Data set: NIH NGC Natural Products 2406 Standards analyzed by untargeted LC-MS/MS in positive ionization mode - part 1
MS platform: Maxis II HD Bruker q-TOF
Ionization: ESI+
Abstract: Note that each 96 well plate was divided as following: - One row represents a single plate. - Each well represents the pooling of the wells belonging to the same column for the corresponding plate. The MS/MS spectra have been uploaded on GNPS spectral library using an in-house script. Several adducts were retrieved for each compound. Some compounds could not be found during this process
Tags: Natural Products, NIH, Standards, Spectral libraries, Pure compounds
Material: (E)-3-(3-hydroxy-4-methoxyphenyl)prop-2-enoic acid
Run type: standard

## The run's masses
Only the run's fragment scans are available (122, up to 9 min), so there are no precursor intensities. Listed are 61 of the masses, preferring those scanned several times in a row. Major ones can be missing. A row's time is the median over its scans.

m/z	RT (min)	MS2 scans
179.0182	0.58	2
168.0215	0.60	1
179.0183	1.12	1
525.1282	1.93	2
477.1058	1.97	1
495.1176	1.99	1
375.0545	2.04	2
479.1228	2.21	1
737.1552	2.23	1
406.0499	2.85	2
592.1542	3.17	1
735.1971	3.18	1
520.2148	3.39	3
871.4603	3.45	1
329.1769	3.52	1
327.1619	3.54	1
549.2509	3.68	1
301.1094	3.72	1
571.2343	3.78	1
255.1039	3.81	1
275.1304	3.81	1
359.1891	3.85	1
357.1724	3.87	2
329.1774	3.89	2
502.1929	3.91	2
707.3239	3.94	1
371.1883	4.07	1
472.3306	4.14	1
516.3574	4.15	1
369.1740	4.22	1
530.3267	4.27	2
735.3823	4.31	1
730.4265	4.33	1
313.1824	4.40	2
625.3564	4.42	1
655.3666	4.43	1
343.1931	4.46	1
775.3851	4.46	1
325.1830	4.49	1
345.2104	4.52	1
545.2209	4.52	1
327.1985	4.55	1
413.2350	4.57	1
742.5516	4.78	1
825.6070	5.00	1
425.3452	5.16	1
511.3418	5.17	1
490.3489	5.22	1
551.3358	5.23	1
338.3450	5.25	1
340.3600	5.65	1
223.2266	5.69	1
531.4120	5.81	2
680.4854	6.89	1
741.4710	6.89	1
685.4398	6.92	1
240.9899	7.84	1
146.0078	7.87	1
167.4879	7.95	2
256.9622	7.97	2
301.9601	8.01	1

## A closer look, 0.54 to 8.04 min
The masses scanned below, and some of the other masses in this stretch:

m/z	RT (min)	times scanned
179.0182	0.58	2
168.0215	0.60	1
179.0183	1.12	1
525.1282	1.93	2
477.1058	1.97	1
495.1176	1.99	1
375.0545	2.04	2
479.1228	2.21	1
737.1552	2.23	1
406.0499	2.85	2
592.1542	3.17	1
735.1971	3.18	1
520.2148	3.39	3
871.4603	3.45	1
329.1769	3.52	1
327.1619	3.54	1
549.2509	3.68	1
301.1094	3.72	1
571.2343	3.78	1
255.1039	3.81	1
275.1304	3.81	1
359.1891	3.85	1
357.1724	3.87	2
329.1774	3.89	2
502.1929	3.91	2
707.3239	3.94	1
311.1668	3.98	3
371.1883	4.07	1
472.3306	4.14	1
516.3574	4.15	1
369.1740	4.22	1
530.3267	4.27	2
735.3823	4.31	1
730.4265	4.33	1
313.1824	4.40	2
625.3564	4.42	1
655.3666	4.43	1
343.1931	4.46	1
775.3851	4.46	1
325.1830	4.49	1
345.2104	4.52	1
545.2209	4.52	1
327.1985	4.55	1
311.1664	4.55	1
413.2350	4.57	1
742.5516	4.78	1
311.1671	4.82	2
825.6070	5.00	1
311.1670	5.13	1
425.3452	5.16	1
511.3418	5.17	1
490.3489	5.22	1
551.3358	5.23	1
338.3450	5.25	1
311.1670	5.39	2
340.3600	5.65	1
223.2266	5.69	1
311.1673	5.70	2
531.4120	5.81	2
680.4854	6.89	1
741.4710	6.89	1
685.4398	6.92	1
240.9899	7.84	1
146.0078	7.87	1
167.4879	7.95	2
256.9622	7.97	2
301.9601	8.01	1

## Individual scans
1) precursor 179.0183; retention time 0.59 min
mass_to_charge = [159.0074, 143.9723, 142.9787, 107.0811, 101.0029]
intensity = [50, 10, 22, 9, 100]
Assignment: Best ion formula, uncertain: C4H12NaO2S2+. A better scan would help confirm this.
Peak assignments: 101.0029 C2H6NaOS+ (C2H6OS lost)

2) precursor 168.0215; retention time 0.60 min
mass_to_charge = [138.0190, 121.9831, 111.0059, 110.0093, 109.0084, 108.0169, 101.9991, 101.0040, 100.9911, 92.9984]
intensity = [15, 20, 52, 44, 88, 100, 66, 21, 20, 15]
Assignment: Reads as magnesium adduct ion (MgC5H8N2OS+).

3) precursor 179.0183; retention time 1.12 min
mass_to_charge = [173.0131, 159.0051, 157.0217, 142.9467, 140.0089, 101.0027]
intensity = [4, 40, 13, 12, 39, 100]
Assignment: Best ion formula, uncertain: C4H12NaO2S2+. A better scan would help confirm this. Some main peaks are unassigned, so the spectrum may be mixed.

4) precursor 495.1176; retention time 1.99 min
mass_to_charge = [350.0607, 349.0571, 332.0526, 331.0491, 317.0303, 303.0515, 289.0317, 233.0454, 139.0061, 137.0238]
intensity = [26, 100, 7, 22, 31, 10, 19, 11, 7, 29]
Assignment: Best ion formula, uncertain: C22H23O13+.
Peak assignments: 137.0238 C7H5O3+; 233.0454 C12H9O5+; 289.0317 C14H9O7+; 303.0515 C15H11O7+; 317.0303 C15H9O8+; 331.0491 C9H15O13+; 349.0571 C16H13O9+

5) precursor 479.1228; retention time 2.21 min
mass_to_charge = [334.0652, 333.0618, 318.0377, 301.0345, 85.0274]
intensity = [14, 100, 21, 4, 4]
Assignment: Composition C22H23O12+; not identified further.
Peak assignments: 85.0274 C4H5O2+; 301.0345 C15H9O7+; 333.0618 C16H13O8+

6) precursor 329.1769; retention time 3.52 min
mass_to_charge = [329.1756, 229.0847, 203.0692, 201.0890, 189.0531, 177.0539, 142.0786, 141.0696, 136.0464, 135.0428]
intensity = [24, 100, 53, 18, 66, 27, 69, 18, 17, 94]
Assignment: C20H25O4+; most likely C20H24O4 as [M+H]+. No structure assigned.
Candidates for C20H24O4 [M+H]+, with the chance of each: 0.14 C=CC(C)(CC(O)C=C(C)C)c1c(O)c2c(C)cccc2oc1=O; 0.03 CC(C)=CCCC(C)(O)C1Cc2c(c3c(C)cccc3oc2=O)O1; 0.83 none of these
Peak assignments: 135.0428 C8H7O2+; 141.0696 C11H9+; 177.0539 C10H9O3+; 189.0531 C11H9O3+; 201.0890 C13H13O2+; 203.0692 C12H11O3+; 229.0847 C14H13O3+; 329.1756 C20H25O4+ (precursor)

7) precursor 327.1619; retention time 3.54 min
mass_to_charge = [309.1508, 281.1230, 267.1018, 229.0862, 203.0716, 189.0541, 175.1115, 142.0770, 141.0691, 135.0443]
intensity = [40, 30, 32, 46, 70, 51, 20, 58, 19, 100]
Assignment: C20H23O4+; most likely C20H22O4 as [M+H]+. No structure assigned.
Peak assignments: 135.0443 C8H7O2+; 141.0691 C11H9+; 175.1115 C12H15O+; 189.0541 C11H9O3+; 203.0716 C12H11O3+; 229.0862 C14H13O3+ (C6H10O lost); 267.1018 C17H15O3+ (C3H8O lost); 309.1508 C20H21O3+ (H2O lost)

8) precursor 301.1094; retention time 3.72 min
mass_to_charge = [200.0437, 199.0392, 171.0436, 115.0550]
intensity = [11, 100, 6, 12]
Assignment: Best ion formula, uncertain: C17H17O5+.
Peak assignments: 115.0550 C9H7+; 171.0436 C11H7O2+; 199.0392 C12H7O3+

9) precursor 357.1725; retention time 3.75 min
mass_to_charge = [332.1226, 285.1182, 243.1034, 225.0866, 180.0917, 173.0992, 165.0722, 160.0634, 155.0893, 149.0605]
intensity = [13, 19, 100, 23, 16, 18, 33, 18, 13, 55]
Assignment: Best ion formula, uncertain: C21H25O5+. A better scan would help confirm this.
Peak assignments: 149.0605 C9H9O2+; 243.1034 C15H15O3+

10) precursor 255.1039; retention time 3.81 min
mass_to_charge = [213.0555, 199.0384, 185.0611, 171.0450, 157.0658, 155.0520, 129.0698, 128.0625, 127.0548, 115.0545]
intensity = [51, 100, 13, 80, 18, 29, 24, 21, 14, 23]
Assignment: 3-(alpha,alpha-dimethylallyl)psoralen, C=CC(C)(C)c1cc2cc3ccoc3cc2oc1=O; C16H14O3, [M+H]+. No standard was run.
Candidates for C16H14O3 [M+H]+, with the chance of each: 1.00 3-(alpha,alpha-dimethylallyl)psoralen, C=CC(C)(C)c1cc2cc3ccoc3cc2oc1=O; 0.00 none of these
Peak assignments: 115.0545 C9H7+; 127.0548 C10H7+; 129.0698 C10H9+; 157.0658 C11H9O+ (C5H6O2 lost); 171.0450 C11H7O2+ (C5H8O lost); 185.0611 C12H9O2+ (C4H6O lost); 199.0384 C12H7O3+ (C4H8 lost); 213.0555 C13H9O3+ (C3H6 lost)

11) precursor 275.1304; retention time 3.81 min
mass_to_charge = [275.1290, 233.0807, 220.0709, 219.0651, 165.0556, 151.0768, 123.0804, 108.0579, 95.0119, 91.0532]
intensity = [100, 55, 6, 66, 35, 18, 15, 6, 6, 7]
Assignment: Best ion formula, uncertain: C16H19O4+.
Candidates for C16H18O4 [M+H]+, with the chance of each: 0.09 Rutacultin, C=CC(C)(C)c1cc2cc(OC)c(OC)cc2oc1=O; 0.04 C=CC(C)(C)c1cc2ccc(OC)c(OC)c2oc1=O; 0.87 none of these
Peak assignments: 91.0532 C7H7+; 95.0119 C5H3O2+; 123.0804 C8H11O+; 151.0768 C9H11O2+; 165.0556 C9H9O3+; 219.0651 C12H11O4+ (C4H8 lost); 233.0807 C13H13O4+ (C3H6 lost); 275.1290 C16H19O4+ (precursor)

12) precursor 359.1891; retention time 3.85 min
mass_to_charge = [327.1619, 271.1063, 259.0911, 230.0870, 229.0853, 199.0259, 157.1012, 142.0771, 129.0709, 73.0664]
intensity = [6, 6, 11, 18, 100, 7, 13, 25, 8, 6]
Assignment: Best ion formula, uncertain: C21H27O5+. A better scan would help confirm this.
Peak assignments: 73.0664 C4H9O+; 129.0709 C10H9+; 157.1012 C12H13+; 229.0853 C14H13O3+; 327.1619 C20H23O4+ (CH4O lost)

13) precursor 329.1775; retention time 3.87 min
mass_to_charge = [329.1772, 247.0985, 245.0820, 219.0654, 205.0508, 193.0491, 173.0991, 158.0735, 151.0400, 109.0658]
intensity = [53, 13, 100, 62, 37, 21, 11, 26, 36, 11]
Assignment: Best ion formula, uncertain: C20H25O4+.
Candidates for C20H24O4 [M+H]+, with the chance of each: 0.14 COc1cc(O)c2ccc(=O)oc2c1CC=C(C)CCC=C(C)C; 0.86 none of these
Peak assignments: 109.0658 C7H9O+; 151.0400 C8H7O3+; 193.0491 C10H9O4+; 205.0508 C11H9O4+; 219.0654 C12H11O4+; 245.0820 C14H13O4+ (C6H12 lost); 247.0985 C14H15O4+ (C6H10 lost); 329.1772 C20H25O4+ (precursor)

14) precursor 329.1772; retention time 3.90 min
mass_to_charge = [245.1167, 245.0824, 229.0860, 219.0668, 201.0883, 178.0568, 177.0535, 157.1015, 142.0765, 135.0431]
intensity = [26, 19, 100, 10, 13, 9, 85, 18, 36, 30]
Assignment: C20H25O4+; most likely C20H24O4 as [M+H]+. No structure assigned. Likely class: Coumarins and derivatives.
Candidates for C20H24O4 [M+H]+, with the chance of each: 0.16 Cc1cccc2oc(=O)c3c(c12)OC(C)C3(C)CC(=O)CC(C)C (in silico); 0.03 C=CC(C)(CC(=O)CC(C)C)c1c(O)c2c(C)cccc2oc1=O (in silico); 0.03 Cc1cccc2oc3c(c(=O)c12)C(C)C(C)(CC(=O)CC(C)C)O3 (in silico); 0.78 none of these
Peak assignments: 135.0431 C8H7O2+; 157.1015 C12H13+; 177.0535 C10H9O3+; 219.0668 C12H11O4+; 229.0860 C14H13O3+; 245.0824 C14H13O4+ (C6H12 lost); 245.1167 C15H17O3+ (C5H8O lost)

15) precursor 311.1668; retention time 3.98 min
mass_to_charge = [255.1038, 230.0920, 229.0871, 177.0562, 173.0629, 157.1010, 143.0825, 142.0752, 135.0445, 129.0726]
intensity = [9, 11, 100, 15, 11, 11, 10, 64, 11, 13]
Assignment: [M+H]+ of C20H22O3; best candidate, uncertain: C=CC1(C)CC(C=C(C)C)Oc2c1c(=O)oc1cccc(C)c21.
Candidates for C20H22O3 [M+H]+, with the chance of each: 0.51 C=CC1(C)CC(C=C(C)C)Oc2c1c(=O)oc1cccc(C)c21; 0.49 none of these
Peak assignments: 135.0445 C8H7O2+; 157.1010 C12H13+; 177.0562 C10H9O3+; 229.0871 C14H13O3+ (C6H10 lost); 255.1038 C16H15O3+ (C4H8 lost)

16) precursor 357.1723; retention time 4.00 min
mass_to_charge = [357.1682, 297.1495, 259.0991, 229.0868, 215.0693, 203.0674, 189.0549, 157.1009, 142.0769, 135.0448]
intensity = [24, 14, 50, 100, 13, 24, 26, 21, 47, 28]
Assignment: Best ion formula, uncertain: C21H25O5+.
Peak assignments: 135.0448 C8H7O2+; 157.1009 C12H13+; 189.0549 C11H9O3+; 215.0693 C13H11O3+; 229.0868 C14H13O3+; 259.0991 C15H15O4+ (C6H10O lost); 297.1495 C19H21O3+ (C2H4O2 lost); 357.1682 C21H25O5+ (precursor)

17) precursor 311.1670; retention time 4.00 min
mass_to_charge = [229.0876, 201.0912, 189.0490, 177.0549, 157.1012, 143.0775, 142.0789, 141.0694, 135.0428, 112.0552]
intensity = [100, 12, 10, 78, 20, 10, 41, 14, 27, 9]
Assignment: C20H23O3+; most likely C20H22O3 as [M+H]+. No structure assigned.
Candidates for C20H22O3 [M+H]+, with the chance of each: 0.14 C=CC1(C)CC(C=C(C)C)Oc2c1c(=O)oc1cccc(C)c21; 0.86 none of these
Peak assignments: 135.0428 C8H7O2+; 141.0694 C11H9+; 157.1012 C12H13+; 177.0549 C10H9O3+; 201.0912 C13H13O2+; 229.0876 C14H13O3+ (C6H10 lost)

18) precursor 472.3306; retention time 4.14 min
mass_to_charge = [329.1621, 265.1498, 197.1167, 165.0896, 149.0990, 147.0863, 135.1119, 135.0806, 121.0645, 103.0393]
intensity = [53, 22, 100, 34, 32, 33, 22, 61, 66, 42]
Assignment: Best ion formula, uncertain: C25H46NO7+. A better scan would help confirm this.
Peak assignments: 103.0393 C4H7O3+; 121.0645 C8H9O+; 135.0806 C9H11O+; 165.0896 C10H13O2+; 197.1167 C11H17O3+; 329.1621 C16H25O7+

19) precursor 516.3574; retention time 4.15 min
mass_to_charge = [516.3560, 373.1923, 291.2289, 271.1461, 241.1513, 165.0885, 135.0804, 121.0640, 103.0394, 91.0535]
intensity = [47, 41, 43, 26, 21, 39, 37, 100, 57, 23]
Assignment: Tentatively CCCCCCCCCc1ccc(OCCOCCOCCOCCOCCOCC(=O)O)cc1 or a related isomer (C27H46O8, [M+NH4]+). A better scan would help confirm this.
Candidates for C27H46O8 [M+NH4]+, with the chance of each: 0.34 CCCCCCCCCc1ccc(OCCOCCOCCOCCOCCOCC(=O)O)cc1; 0.07 CCC(C)CCC(CC)c1ccc(OCCOCCOCCOCCOCCOCC(=O)O)cc1; 0.59 none of these
Peak assignments: 91.0535 C7H7+; 103.0394 C4H7O3+; 121.0640 C8H9O+; 135.0804 C9H11O+; 271.1461 C21H19+; 291.2289 C19H31O2+; 516.3560 C27H50NO8+ (precursor)

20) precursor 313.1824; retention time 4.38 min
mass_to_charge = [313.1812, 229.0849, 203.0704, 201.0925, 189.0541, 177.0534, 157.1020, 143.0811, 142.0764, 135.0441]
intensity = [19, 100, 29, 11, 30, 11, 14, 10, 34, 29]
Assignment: C20H25O3+; most likely C20H24O3 as [M+H]+. No structure assigned.
Candidates for C20H24O3 [M+H]+, with the chance of each: 0.27 CC(C)=CCCC1(C)c2c(c3c(C)cccc3oc2=O)OC1C; 0.03 C=CC1(C)CC(CC(C)C)Oc2c1c(=O)oc1cccc(C)c21 (in silico); 0.70 none of these
Peak assignments: 135.0441 C8H7O2+; 157.1020 C12H13+; 177.0534 C10H9O3+; 189.0541 C11H9O3+; 201.0925 C13H13O2+; 203.0704 C12H11O3+; 229.0849 C14H13O3+ (C6H12 lost); 313.1812 C20H25O3+ (precursor)

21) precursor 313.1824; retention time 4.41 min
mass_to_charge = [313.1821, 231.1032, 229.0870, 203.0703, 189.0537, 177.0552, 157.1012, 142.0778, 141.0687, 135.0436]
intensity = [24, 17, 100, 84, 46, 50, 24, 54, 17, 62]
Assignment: C20H25O3+; most likely C20H24O3 as [M+H]+. No structure assigned.
Candidates for C20H24O3 [M+H]+, with the chance of each: 0.27 CC(C)=CCCC1(C)c2c(c3c(C)cccc3oc2=O)OC1C; 0.03 C=CC1(C)CC(CC(C)C)Oc2c1c(=O)oc1cccc(C)c21 (in silico); 0.70 none of these
Peak assignments: 135.0436 C8H7O2+; 141.0687 C11H9+; 157.1012 C12H13+; 177.0552 C10H9O3+; 189.0537 C11H9O3+; 203.0703 C12H11O3+; 229.0870 C14H13O3+ (C6H12 lost); 231.1032 C14H15O3+ (C6H10 lost); 313.1821 C20H25O3+ (precursor)

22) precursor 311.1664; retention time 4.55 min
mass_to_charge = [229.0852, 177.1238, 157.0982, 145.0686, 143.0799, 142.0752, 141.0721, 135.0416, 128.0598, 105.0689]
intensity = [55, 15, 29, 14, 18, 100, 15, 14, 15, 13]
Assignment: [M+H]+ of C20H22O3, probably C=CC1(C)CC(C=C(C)C)Oc2c1c(=O)oc1cccc(C)c21. Some main peaks are unassigned, so the spectrum may be mixed.

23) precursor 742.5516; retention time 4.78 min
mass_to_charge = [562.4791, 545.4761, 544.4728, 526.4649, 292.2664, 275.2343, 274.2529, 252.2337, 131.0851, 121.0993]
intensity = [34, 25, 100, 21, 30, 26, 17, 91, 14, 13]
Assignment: Tentatively the lipid HexCer 35:3;O4 (C41H75NO10, [M+H]+).
Peak assignments: 131.0851 C10H11+; 252.2337 C16H30NO+; 274.2529 C19H32N+; 275.2343 C19H31O+; 292.2664 C19H34NO+; 544.4728 C35H62NO3+; 562.4791 C35H64NO4+

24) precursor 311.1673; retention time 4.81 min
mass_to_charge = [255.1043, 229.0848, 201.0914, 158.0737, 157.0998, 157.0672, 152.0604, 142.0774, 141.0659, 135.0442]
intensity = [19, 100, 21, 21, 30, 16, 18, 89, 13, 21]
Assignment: Tentatively C=CC1(C)CC(C=C(C)C)Oc2c1c(=O)oc1cccc(C)c21 or a related isomer (C20H22O3, [M+H]+). A better scan would help confirm this.
Candidates for C20H22O3 [M+H]+, with the chance of each: 0.24 C=CC1(C)CC(C=C(C)C)Oc2c1c(=O)oc1cccc(C)c21; 0.76 none of these
Peak assignments: 135.0442 C8H7O2+; 157.0998 C12H13+; 201.0914 C13H13O2+; 229.0848 C14H13O3+ (C6H10 lost); 255.1043 C16H15O3+ (C4H8 lost)

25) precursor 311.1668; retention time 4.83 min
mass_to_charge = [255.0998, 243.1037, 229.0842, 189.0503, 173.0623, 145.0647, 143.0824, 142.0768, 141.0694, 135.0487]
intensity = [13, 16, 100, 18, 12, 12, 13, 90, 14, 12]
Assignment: Tentatively C=CC1(C)CC(C=C(C)C)Oc2c1c(=O)oc1cccc(C)c21 or a related isomer (C20H22O3, [M+H]+).
Candidates for C20H22O3 [M+H]+, with the chance of each: 0.27 C=CC1(C)CC(C=C(C)C)Oc2c1c(=O)oc1cccc(C)c21; 0.73 none of these
Peak assignments: 141.0694 C11H9+; 145.0647 C10H9O+; 229.0842 C14H13O3+ (C6H10 lost); 243.1037 C15H15O3+ (C5H8 lost); 255.0998 C16H15O3+ (C4H8 lost)

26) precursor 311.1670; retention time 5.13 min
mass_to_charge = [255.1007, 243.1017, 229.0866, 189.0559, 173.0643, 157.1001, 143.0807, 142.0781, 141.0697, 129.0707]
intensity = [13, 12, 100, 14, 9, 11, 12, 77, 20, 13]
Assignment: Tentatively C=CC1(C)CC(C=C(C)C)Oc2c1c(=O)oc1cccc(C)c21 or a related isomer (C20H22O3, [M+H]+).
Candidates for C20H22O3 [M+H]+, with the chance of each: 0.26 C=CC1(C)CC(C=C(C)C)Oc2c1c(=O)oc1cccc(C)c21; 0.74 none of these
Peak assignments: 129.0707 C10H9+; 141.0697 C11H9+; 157.1001 C12H13+; 189.0559 C11H9O3+; 229.0866 C14H13O3+ (C6H10 lost); 243.1017 C15H15O3+ (C5H8 lost); 255.1007 C16H15O3+ (C4H8 lost)

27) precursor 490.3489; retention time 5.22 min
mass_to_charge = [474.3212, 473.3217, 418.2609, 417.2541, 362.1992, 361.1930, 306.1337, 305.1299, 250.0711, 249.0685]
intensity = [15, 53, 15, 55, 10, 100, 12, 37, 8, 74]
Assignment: Best ion formula, uncertain: C29H49NO3P+. A better scan would help confirm this.
Candidates for C29H45O3P [M+NH4]+, with the chance of each: 0.25 bis(2,4-ditert-butylphenyl) methyl phosphite, COP(Oc1ccc(C(C)(C)C)cc1C(C)(C)C)Oc1ccc(C(C)(C)C)cc1C(C)(C)C; 0.07 CC(C)(C)c1ccc(OP(C)(=O)Oc2ccc(C(C)(C)C)cc2C(C)(C)C)c(C(C)(C)C)c1; 0.68 none of these
Peak assignments: 305.1299 C17H22O3P+; 361.1930 C21H30O3P+; 417.2541 C25H38O3P+ (C4H11N lost); 473.3217 C29H46O3P+ (NH3 lost)

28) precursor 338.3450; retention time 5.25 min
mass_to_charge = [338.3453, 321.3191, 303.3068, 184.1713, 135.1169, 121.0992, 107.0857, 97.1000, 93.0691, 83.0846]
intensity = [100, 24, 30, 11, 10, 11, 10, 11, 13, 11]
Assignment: Tentatively the lipid FA 22:1 amide (C22H43NO, [M+H]+).
Peak assignments: 83.0846 C6H11+; 93.0691 C7H9+; 97.1000 C7H13+; 107.0857 C8H11+; 135.1169 C10H15+; 184.1713 C11H22NO+; 303.3068 C22H39+ (H2O + NH3 lost); 321.3191 C22H41O+ (NH3 lost); 338.3453 C22H44NO+ (precursor)

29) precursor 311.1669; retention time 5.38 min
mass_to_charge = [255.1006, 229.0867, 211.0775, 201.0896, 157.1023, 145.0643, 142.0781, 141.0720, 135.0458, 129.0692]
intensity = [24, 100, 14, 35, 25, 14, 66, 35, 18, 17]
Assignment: Tentatively C=CC1(C)CC(C=C(C)C)Oc2c1c(=O)oc1cccc(C)c21 or a related isomer (C20H22O3, [M+H]+). A better scan would help confirm this.
Candidates for C20H22O3 [M+H]+, with the chance of each: 0.37 C=CC1(C)CC(C=C(C)C)Oc2c1c(=O)oc1cccc(C)c21; 0.63 none of these
Peak assignments: 129.0692 C10H9+; 135.0458 C8H7O2+; 145.0643 C10H9O+; 157.1023 C12H13+; 201.0896 C13H13O2+; 211.0775 C14H11O2+; 229.0867 C14H13O3+ (C6H10 lost); 255.1006 C16H15O3+ (C4H8 lost)

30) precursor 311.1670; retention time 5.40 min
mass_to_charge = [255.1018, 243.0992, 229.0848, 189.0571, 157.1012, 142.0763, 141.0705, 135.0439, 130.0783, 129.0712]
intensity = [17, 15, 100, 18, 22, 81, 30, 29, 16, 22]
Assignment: [M+H]+ of C20H22O3; best candidate, uncertain: C=CC1(C)CC(C=C(C)C)Oc2c1c(=O)oc1cccc(C)c21.
Candidates for C20H22O3 [M+H]+, with the chance of each: 0.51 C=CC1(C)CC(C=C(C)C)Oc2c1c(=O)oc1cccc(C)c21; 0.49 none of these
Peak assignments: 129.0712 C10H9+; 135.0439 C8H7O2+; 141.0705 C11H9+; 157.1012 C12H13+; 229.0848 C14H13O3+ (C6H10 lost); 243.0992 C15H15O3+ (C5H8 lost); 255.1018 C16H15O3+ (C4H8 lost)

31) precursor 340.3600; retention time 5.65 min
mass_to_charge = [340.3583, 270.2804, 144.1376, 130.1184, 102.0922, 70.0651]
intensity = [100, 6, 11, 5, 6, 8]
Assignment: Tentatively N-tetradecyloctanamide, CCCCCCCCCCCCCCNC(=O)CCCCCCC or a related isomer (C22H45NO, [M+H]+).
Peak assignments: 70.0651 C4H8N+; 102.0922 C5H12NO+; 144.1376 C8H18NO+; 270.2804 C17H36NO+ (C5H10 lost); 340.3583 C22H46NO+ (precursor)

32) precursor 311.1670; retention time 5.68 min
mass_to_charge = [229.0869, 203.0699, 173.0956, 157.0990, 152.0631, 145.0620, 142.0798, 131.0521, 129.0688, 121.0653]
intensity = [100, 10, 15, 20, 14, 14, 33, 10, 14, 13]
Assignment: C20H23O3+; most likely C20H22O3 as [M+H]+. No structure assigned.
Candidates for C20H22O3 [M+H]+, with the chance of each: 0.34 C=CC1(C)CC(C=C(C)C)Oc2c1c(=O)oc1cccc(C)c21; 0.66 none of these
Peak assignments: 121.0653 C8H9O+; 129.0688 C10H9+; 173.0956 C12H13O+; 203.0699 C12H11O3+; 229.0869 C14H13O3+ (C6H10 lost)

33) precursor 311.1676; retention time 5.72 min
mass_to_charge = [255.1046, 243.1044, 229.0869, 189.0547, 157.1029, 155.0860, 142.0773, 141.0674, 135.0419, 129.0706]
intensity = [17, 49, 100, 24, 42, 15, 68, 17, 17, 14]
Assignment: C20H23O3+; most likely C20H22O3 as [M+H]+. No structure assigned. A better scan would help confirm this.
Candidates for C20H22O3 [M+H]+, with the chance of each: 0.25 C=CC1(C)CC(C=C(C)C)Oc2c1c(=O)oc1cccc(C)c21; 0.75 none of these
Peak assignments: 129.0706 C10H9+; 155.0860 C12H11+; 157.1029 C12H13+; 189.0547 C11H9O3+; 229.0869 C14H13O3+ (C6H10 lost); 243.1044 C15H15O3+ (C5H8 lost); 255.1046 C16H15O3+ (C4H8 lost)

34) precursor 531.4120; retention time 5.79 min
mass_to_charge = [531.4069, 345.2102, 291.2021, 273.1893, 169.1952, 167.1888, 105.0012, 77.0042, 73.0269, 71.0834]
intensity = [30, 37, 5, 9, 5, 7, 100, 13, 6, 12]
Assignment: C30H59O5S+; most likely C30H58O5S as [M+H]+. No structure assigned.
Candidates for C30H58O5S [M+H]+, with the chance of each: 0.44 Didodecyl 3,3'-sulphinylbispropionate, CCCCCCCCCCCCOC(=O)CC[S+]([O-])CCC(=O)OCCCCCCCCCCCC; 0.04 CCCCCCCCCCCCOC(=O)CCSCCC(=O)OCCCCCCC(O)CCCCC; 0.03 CCCCCCCCCCCCOC(=O)CCSCC(O)C(=O)OCCCCCCCCCCCC; 0.03 CCCCCCCCCCCCOC(=O)CCSCCC(=O)OCCCCCCCCCCCCO (in silico); 0.46 none of these
Peak assignments: 73.0269 C3H5O2+; 77.0042 C2H5OS+; 105.0012 C3H5O2S+; 169.1952 C12H25+; 273.1893 C15H29O2S+; 291.2021 C15H31O3S+; 345.2102 C18H33O4S+; 531.4069 C30H59O5S+ (precursor)

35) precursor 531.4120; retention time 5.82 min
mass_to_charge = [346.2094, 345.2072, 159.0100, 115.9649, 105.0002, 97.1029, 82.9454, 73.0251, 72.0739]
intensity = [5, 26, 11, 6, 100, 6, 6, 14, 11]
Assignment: C30H59O5S+; most likely C30H58O5S as [M+H]+. No structure assigned. Likely class: Carboxylic acids and derivatives.
Peak assignments: 97.1029 C7H13+; 105.0002 C3H5O2S+; 159.0100 C6H7O3S+; 345.2072 C18H33O4S+

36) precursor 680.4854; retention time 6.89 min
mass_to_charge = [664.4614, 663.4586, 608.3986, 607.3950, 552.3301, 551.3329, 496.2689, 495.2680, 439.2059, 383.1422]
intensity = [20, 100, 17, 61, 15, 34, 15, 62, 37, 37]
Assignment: [M+NH4]+ of C42H63O4P, probably Tris(2,4-di-tert-butylphenyl)phosphate, CC(C)(C)c1ccc(OP(=O)(Oc2ccc(C(C)(C)C)cc2C(C)(C)C)Oc2ccc(C(C)(C)C)cc2C(C)(C)C)c(C(C)(C)C)c1. Likely class: Organic phosphoric acids and derivatives.
Candidates for C42H63O4P [M+NH4]+, with the chance of each: 0.84 Tris(2,4-di-tert-butylphenyl)phosphate, CC(C)(C)c1ccc(OP(=O)(Oc2ccc(C(C)(C)C)cc2C(C)(C)C)Oc2ccc(C(C)(C)C)cc2C(C)(C)C)c(C(C)(C)C)c1; 0.16 none of these
Peak assignments: 383.1422 C22H24O4P+; 439.2059 C26H32O4P+; 495.2680 C30H40O4P+; 551.3329 C34H48O4P+; 552.3301 C33H47NO4P+; 607.3950 C38H56O4P+ (C4H11N lost); 663.4586 C42H64O4P+ (NH3 lost)

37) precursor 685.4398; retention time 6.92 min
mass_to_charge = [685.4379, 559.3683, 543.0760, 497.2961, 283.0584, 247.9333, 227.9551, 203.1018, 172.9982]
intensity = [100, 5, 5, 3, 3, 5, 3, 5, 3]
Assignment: Appears at about the same time as scan 36, and the two masses fit one molecule, C42H63O4P, as [M+NH4]+ there and [M+Na]+ here. That would make the ion C42H63NaO4P+.

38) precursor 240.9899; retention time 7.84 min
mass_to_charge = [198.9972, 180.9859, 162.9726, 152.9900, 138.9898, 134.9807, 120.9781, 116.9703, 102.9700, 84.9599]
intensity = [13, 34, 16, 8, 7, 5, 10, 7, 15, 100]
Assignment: Reads as inorganic or metal-containing ion.

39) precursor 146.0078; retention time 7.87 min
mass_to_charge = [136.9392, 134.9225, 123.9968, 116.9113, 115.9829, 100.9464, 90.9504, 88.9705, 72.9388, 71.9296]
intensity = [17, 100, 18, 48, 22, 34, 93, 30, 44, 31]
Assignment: Reads as inorganic or metal-containing ion. A better scan would help confirm this.

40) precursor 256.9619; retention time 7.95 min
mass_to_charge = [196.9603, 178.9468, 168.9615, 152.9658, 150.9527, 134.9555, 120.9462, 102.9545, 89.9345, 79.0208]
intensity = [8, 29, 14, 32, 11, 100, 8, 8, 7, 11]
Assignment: Reads as inorganic or metal-containing ion.

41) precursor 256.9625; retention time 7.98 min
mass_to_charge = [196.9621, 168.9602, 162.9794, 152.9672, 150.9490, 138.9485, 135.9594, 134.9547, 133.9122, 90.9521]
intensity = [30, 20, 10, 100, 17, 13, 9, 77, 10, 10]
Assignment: Reads as inorganic or metal-containing ion.

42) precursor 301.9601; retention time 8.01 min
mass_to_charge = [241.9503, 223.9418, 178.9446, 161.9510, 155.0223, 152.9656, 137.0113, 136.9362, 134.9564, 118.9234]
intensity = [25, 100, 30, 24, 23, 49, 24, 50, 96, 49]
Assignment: Reads as inorganic or metal-containing ion.

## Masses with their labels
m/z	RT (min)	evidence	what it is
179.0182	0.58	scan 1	tentatively C4H12NaO2S2+
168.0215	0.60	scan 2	probably a magnesium adduct ion
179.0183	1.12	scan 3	tentatively C4H12NaO2S2+ (the spectrum may be mixed)
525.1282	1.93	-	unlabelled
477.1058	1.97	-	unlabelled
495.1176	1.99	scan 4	tentatively C22H23O13+
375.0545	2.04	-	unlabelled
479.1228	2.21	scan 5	C22H23O12+
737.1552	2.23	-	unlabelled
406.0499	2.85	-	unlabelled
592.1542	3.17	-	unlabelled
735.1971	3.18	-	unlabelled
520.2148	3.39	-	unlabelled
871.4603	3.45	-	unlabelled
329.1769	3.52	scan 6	probably C20H24O4 [M+H]+
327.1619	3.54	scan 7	probably C20H22O4 [M+H]+
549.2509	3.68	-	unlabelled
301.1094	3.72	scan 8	tentatively C17H17O5+
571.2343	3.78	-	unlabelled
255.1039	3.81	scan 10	3-(alpha,alpha-dimethylallyl)psoralen, C16H14O3 [M+H]+
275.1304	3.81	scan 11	tentatively C16H19O4+
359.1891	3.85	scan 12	tentatively C21H27O5+
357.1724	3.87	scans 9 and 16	tentatively C21H25O5+
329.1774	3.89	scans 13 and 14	probably C20H24O4 [M+H]+
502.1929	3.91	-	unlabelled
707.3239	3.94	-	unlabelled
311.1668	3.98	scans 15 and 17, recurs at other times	tentatively C=CC1(C)CC(C=C(C)C)Oc2c1c(=O)oc1cccc(C)c21, C20H22O3 [M+H]+ (perhaps background, or a peak's tail)
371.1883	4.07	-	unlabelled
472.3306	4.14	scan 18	tentatively C25H46NO7+
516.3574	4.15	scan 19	tentatively CCCCCCCCCc1ccc(OCCOCCOCCOCCOCCOCC(=O)O)cc1 or an isomer, C27H46O8 [M+NH4]+, usually a lab contaminant
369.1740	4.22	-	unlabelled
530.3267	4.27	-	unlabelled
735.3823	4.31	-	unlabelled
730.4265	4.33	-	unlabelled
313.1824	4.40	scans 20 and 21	probably C20H24O3 [M+H]+
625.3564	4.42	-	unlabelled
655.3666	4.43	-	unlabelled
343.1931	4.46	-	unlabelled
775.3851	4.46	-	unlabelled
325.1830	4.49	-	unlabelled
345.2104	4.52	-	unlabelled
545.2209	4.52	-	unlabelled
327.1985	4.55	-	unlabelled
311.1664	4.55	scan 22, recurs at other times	likely C=CC1(C)CC(C=C(C)C)Oc2c1c(=O)oc1cccc(C)c21, C20H22O3 [M+H]+ (the spectrum may be mixed) (perhaps background, or a peak's tail)
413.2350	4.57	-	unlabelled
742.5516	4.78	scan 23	tentatively HexCer 35:3;O4, C41H75NO10 [M+H]+
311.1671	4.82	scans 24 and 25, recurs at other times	tentatively C=CC1(C)CC(C=C(C)C)Oc2c1c(=O)oc1cccc(C)c21 or an isomer, C20H22O3 [M+H]+ (perhaps background, or a peak's tail)
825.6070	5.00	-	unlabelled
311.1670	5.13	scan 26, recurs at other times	tentatively C=CC1(C)CC(C=C(C)C)Oc2c1c(=O)oc1cccc(C)c21 or an isomer, C20H22O3 [M+H]+ (perhaps background, or a peak's tail)
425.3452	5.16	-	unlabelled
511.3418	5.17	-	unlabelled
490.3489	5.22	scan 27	tentatively C29H49NO3P+
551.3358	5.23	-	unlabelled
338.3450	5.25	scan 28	tentatively FA 22:1 amide, C22H43NO [M+H]+, usually a lab contaminant
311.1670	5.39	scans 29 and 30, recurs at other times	tentatively C=CC1(C)CC(C=C(C)C)Oc2c1c(=O)oc1cccc(C)c21 or an isomer, C20H22O3 [M+H]+ (perhaps background, or a peak's tail)
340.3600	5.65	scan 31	tentatively N-tetradecyloctanamide or an isomer, C22H45NO [M+H]+
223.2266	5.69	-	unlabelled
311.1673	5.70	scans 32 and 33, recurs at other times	probably C20H22O3 [M+H]+ (perhaps background, or a peak's tail)
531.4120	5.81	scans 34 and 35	probably C30H58O5S [M+H]+
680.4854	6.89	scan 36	likely Tris(2,4-di-tert-butylphenyl)phosphate, C42H63O4P [M+NH4]+, usually a lab contaminant
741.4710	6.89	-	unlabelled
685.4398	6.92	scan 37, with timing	probably [M+Na]+ of the molecule that gives 680.4854 (likely Tris(2,4-di-tert-butylphenyl)phosphate), usually a lab contaminant
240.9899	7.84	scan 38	probably an inorganic or metal-containing ion
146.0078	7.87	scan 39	probably an inorganic or metal-containing ion
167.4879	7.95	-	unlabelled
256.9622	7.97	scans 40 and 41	probably an inorganic or metal-containing ion
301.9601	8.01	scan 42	probably an inorganic or metal-containing ion

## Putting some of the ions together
- At 6.89 min, 2 masses probably come from one molecule, likely Tris(2,4-di-tert-butylphenyl)phosphate (C42H63O4P), usually a lab contaminant: 680.4854 [M+NH4]+ and 685.4398 [M+Na]+.